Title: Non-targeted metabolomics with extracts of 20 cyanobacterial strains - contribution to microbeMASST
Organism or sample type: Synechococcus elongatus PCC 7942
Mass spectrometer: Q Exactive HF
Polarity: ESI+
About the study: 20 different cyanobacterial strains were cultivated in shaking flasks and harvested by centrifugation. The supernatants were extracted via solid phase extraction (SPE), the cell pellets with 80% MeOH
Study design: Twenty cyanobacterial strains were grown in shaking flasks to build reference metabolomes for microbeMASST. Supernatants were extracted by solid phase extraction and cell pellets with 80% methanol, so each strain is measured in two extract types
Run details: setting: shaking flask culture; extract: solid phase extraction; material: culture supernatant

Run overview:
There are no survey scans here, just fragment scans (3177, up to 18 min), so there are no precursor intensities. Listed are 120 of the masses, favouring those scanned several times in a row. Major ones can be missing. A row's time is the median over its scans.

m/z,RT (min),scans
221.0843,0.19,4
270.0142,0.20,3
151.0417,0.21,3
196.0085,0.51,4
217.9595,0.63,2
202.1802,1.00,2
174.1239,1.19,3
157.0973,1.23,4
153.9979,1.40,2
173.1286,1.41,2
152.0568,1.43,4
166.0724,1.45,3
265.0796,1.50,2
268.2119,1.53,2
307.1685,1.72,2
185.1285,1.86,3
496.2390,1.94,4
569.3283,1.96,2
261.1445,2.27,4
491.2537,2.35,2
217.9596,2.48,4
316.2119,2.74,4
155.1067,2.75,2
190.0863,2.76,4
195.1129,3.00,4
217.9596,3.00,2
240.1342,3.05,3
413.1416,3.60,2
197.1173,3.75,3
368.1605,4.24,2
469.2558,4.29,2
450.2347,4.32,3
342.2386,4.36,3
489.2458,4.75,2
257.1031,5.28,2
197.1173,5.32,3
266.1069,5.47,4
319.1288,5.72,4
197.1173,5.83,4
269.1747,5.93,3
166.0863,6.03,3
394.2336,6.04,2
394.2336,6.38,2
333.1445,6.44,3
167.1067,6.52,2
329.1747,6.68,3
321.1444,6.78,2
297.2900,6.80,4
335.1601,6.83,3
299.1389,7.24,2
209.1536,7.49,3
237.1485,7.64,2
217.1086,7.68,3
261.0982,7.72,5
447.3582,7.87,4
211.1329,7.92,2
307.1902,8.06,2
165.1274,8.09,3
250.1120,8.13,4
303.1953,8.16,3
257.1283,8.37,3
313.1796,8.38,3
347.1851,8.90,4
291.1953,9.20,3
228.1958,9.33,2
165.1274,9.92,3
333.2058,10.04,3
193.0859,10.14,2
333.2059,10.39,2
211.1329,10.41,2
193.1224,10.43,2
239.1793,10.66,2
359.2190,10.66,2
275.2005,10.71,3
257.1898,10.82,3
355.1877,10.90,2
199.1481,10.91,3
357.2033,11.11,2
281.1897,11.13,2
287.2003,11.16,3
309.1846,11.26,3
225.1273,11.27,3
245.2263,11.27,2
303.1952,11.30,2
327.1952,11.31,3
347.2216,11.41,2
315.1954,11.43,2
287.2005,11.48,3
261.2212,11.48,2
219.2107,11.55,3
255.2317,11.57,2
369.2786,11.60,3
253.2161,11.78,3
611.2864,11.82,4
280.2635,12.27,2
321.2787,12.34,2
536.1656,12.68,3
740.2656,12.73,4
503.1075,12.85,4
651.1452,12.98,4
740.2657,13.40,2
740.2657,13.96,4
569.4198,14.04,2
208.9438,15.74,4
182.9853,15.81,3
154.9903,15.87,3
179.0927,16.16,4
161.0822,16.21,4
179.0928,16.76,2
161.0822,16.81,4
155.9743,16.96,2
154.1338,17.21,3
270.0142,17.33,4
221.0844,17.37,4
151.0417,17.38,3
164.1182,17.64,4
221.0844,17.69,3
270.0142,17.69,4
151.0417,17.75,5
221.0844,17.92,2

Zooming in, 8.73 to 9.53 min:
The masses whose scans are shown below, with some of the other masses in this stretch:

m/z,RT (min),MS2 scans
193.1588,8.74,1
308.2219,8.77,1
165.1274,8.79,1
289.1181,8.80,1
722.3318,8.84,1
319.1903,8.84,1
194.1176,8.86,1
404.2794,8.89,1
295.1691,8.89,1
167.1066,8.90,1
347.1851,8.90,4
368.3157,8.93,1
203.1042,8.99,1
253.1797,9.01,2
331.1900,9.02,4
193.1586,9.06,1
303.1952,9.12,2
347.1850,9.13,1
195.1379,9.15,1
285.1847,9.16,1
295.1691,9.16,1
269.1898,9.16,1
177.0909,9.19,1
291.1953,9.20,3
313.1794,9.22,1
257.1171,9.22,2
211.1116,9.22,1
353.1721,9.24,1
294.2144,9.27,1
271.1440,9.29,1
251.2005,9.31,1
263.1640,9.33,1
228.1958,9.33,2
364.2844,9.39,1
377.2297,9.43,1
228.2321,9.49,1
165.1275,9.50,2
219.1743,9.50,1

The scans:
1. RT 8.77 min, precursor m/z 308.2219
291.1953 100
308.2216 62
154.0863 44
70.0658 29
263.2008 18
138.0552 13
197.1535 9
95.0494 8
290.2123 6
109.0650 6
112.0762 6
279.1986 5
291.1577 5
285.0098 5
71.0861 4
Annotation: Mass differences fit NH3 to 291.1953, CH3NO to 263.2008. Likely formula C18H29NO3 ([M+H]+, ion C18H30NO3+). Estimated probability 0.71.
Possible structures for C18H29NO3 [M+H]+ (probability):
0.13 2-decanoyl-1-hydroxy-6,7,8,8a-tetrahydro-5H-indolizin-3-one, CCCCCCCCCC(=O)C1=C(O)C2CCCCN2C1=O
0.07 3-oxo-N-(3-oxocyclohexen-1-yl)dodecanamide, CCCCCCCCCC(=O)CC(=O)NC1=CC(=O)CCC1
0.80 not listed

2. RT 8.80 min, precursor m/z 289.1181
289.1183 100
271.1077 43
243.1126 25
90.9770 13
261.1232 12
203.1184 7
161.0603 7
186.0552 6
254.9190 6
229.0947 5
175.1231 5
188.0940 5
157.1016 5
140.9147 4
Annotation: Likely formula C15H16N2O4 ([M+H]+, ion C15H17N2O4+). Estimated probability 0.92.
Possible structures for C15H16N2O4 [M+H]+ (probability):
0.21 Apaziquone, Cn1c(C=CCO)c(CO)c2c1C(=O)C=C(N1CC1)C2=O
0.03 Cc1cc2c(n1C)CCCc1c-2[nH]c(=O)c(C(=O)O)c1O
0.76 not listed

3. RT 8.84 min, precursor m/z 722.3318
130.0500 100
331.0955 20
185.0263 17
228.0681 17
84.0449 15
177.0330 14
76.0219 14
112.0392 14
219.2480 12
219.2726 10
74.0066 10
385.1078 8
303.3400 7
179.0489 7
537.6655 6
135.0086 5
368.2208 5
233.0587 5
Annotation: Fragments with one fitting formula: 130.0500 C5H8NO3+, 112.0392 C5H6NO2+, 84.0449 C4H6NO+. No confident formula. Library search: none.

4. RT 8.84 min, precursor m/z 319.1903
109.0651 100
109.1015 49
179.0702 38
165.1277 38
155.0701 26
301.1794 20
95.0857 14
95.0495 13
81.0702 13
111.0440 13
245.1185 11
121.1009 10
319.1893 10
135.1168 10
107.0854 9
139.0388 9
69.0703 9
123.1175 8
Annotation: Ion formula C19H27O4+; adduct and structure open. Estimated probability 0.99.

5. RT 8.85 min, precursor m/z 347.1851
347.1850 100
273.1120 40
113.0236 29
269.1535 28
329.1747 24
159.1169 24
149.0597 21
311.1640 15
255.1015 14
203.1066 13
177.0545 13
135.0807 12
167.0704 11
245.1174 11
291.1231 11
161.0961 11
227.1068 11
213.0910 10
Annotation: Ion formula C20H27O5+; adduct and structure open. Estimated probability 1.00.

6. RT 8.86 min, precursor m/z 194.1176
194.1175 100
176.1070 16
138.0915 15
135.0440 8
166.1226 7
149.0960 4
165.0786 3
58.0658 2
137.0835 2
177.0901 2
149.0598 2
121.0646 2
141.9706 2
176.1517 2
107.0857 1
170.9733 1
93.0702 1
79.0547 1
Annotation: Likely formula C11H15NO2 ([M+H]+, ion C11H16NO2+). Estimated probability 0.91.

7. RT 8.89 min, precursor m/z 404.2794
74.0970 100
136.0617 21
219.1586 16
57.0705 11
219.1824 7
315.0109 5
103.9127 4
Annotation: Fragments with one fitting formula: 136.0617 C5H6N5+, 74.0970 C4H12N+, 57.0705 C4H9+. No confident formula. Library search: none.

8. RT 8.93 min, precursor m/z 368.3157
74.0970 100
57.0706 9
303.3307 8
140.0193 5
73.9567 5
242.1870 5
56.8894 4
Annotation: Ion formula C22H42NO3+; adduct and structure open. Estimated probability 0.94.

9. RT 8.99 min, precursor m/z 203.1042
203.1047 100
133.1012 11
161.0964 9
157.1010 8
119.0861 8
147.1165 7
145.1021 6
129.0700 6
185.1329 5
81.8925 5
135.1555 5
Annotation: Tentative composition C11H16NaO2+. A better scan would help confirm this. Estimated probability 0.90.

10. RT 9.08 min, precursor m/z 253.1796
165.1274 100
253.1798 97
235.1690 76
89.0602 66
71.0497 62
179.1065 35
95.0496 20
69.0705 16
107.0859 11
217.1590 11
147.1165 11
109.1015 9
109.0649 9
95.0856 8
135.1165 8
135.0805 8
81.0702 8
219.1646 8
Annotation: Likely formula C15H24O3 ([M+H]+, ion C15H25O3+). Estimated probability 0.89.

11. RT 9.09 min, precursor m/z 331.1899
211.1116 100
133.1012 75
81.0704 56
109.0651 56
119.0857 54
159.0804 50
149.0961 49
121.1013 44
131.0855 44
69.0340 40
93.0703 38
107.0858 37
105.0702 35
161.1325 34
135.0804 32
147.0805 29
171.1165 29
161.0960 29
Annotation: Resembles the [M+H]+ spectrum of 9-hydroxy-1,4a-dimethyl-7-propan-2-yl-2,3,4,9,10,10a-hexahydrophenanthrene-1-carboxylic acid (CC(C)c1ccc2c(c1)C(O)CC1C(C)(C(=O)O)CCCC21C, m/z 317.2111); the precursor differs by +O -H2. That gives C20H26O4 ([M+H]+). The formula is firmer than the structure.

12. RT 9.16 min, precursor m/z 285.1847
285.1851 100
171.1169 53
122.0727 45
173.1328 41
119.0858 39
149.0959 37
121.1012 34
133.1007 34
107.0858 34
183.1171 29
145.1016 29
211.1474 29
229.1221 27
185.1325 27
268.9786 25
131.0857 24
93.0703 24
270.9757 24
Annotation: Ion formula C19H25O2+; adduct and structure open. Estimated probability 1.00.

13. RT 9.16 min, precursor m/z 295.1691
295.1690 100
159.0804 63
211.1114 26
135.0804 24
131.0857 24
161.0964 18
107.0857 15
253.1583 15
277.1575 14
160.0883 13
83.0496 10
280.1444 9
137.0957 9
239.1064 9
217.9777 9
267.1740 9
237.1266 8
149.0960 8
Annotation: Ion formula C20H23O2+; adduct and structure open. Estimated probability 1.00.

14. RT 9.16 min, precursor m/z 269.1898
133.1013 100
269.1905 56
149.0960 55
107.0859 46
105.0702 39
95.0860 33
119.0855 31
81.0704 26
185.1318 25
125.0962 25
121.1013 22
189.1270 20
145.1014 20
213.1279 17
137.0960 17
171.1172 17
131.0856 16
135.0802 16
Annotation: Ion formula C19H25O+; adduct and structure open. Estimated probability 0.99.

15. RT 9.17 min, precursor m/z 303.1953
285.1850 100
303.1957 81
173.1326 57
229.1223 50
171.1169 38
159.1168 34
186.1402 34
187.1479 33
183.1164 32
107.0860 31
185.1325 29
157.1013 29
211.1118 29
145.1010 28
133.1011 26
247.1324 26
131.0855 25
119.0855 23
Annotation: Ion formula C19H27O3+; adduct and structure open. Estimated probability 1.00.

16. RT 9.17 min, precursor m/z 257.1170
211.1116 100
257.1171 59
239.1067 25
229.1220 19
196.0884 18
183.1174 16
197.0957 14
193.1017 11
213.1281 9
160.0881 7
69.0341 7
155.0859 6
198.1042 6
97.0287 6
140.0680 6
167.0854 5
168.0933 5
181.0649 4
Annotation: Ion formula C16H17O3+; adduct and structure open. Estimated probability 1.00.

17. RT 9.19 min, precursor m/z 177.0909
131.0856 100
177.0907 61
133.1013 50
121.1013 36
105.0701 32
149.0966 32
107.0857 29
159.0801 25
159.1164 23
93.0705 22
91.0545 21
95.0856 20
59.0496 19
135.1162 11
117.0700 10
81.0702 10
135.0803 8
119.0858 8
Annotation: Ion formula C11H13O2+; adduct and structure open. Estimated probability 1.00.

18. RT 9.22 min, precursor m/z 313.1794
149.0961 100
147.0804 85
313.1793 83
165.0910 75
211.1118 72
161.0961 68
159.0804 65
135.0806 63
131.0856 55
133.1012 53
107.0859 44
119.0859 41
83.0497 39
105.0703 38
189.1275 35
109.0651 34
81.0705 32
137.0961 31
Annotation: Ion formula C20H25O3+; adduct and structure open. Estimated probability 1.00.

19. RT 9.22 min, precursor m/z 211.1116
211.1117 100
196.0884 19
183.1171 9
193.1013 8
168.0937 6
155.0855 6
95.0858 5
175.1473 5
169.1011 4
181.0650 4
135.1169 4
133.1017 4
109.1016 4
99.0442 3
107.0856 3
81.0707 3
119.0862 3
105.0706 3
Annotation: Level 4: C15H15O+.

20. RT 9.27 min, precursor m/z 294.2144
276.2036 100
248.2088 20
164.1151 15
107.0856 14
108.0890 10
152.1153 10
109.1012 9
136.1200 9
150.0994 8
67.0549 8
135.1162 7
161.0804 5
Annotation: Mass differences fit H2O to 276.2036, CH2O2 to 248.2088. Ion formula C18H29O3+; adduct and structure open. What was isolated is the M+1 isotope of that ion.

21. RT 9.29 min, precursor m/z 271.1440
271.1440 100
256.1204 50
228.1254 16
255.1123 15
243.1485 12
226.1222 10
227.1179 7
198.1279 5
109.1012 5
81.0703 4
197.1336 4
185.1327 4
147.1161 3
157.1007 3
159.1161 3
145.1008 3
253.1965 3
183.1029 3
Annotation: Mass differences fit CH3NO to 226.1222. Likely formula C16H18N2O2 ([M+H]+, ion C16H19N2O2+). Estimated probability 0.86.

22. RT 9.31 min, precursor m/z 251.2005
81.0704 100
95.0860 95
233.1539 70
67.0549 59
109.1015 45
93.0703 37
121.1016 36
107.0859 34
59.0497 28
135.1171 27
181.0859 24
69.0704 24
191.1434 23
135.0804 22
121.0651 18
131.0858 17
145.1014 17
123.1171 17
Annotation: Ion formula C16H27O2+; adduct and structure open. Estimated probability 1.00.

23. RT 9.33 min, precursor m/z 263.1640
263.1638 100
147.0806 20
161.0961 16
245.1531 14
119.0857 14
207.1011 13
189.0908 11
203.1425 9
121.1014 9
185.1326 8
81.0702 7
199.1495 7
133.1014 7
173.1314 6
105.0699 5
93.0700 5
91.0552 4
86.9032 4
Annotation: Ion formula C16H23O3+; adduct and structure open. Estimated probability 1.00.

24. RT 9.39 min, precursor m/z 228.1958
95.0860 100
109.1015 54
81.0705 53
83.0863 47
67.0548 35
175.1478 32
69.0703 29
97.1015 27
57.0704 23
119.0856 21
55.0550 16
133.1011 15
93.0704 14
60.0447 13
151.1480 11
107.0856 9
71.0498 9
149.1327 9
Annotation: Ion formula C13H26NO2+; adduct and structure open. Estimated probability 1.00.

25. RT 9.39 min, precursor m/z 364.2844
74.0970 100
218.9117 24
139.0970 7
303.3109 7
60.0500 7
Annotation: Tentative composition C22H38NO3+. Estimated probability 0.88.

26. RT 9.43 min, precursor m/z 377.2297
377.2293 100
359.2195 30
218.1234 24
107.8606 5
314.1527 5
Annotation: Mass differences fit H2O to 359.2195. Likely formula C20H34O5 ([M+Na]+, ion C20H34NaO5+).

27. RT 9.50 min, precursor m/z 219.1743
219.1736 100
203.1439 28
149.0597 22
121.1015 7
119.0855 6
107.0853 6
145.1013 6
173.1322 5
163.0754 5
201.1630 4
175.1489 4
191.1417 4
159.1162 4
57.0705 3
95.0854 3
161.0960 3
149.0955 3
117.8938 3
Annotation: Ion formula C15H23O+; adduct and structure open. Estimated probability 0.99.

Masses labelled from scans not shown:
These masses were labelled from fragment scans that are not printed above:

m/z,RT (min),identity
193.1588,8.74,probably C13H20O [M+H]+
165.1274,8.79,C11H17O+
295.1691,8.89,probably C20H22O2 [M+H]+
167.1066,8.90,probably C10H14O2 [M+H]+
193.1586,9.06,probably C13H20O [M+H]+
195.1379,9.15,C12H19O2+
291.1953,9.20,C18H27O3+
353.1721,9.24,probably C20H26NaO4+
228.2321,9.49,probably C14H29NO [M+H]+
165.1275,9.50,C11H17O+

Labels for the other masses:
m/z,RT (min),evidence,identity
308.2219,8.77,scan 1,probably C18H29NO3 [M+H]+
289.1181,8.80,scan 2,probably C15H16N2O4 [M+H]+
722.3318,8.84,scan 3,not assigned
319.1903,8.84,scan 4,C19H27O4+
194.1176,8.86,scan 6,probably C11H15NO2 [M+H]+
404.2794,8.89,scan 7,not assigned
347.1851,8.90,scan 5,C20H27O5+
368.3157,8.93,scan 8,C22H42NO3+
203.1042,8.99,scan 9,tentatively C11H16NaO2+
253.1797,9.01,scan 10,probably C15H24O3 [M+H]+
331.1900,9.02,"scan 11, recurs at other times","probably C20H26O4 [M+H]+ (perhaps background, or a peak's tail)"
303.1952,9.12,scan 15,C19H27O3+
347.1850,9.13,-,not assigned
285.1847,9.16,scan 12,C19H25O2+
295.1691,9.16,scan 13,C20H23O2+
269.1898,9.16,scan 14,C19H25O+
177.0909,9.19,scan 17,C11H13O2+
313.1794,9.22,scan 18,C20H25O3+
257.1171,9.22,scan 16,C16H17O3+
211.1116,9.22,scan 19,C15H15O+
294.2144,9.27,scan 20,perhaps an isotope peak of C18H29O3+
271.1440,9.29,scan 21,probably C16H18N2O2 [M+H]+
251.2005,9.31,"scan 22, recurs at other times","C16H27O2+ (perhaps background, or a peak's tail)"
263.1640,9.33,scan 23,C16H23O3+
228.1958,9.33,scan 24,C13H26NO2+
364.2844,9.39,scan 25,tentatively C22H38NO3+
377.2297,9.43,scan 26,probably C20H34O5 [M+Na]+
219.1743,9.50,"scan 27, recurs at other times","C15H23O+ (perhaps background, or a peak's tail)"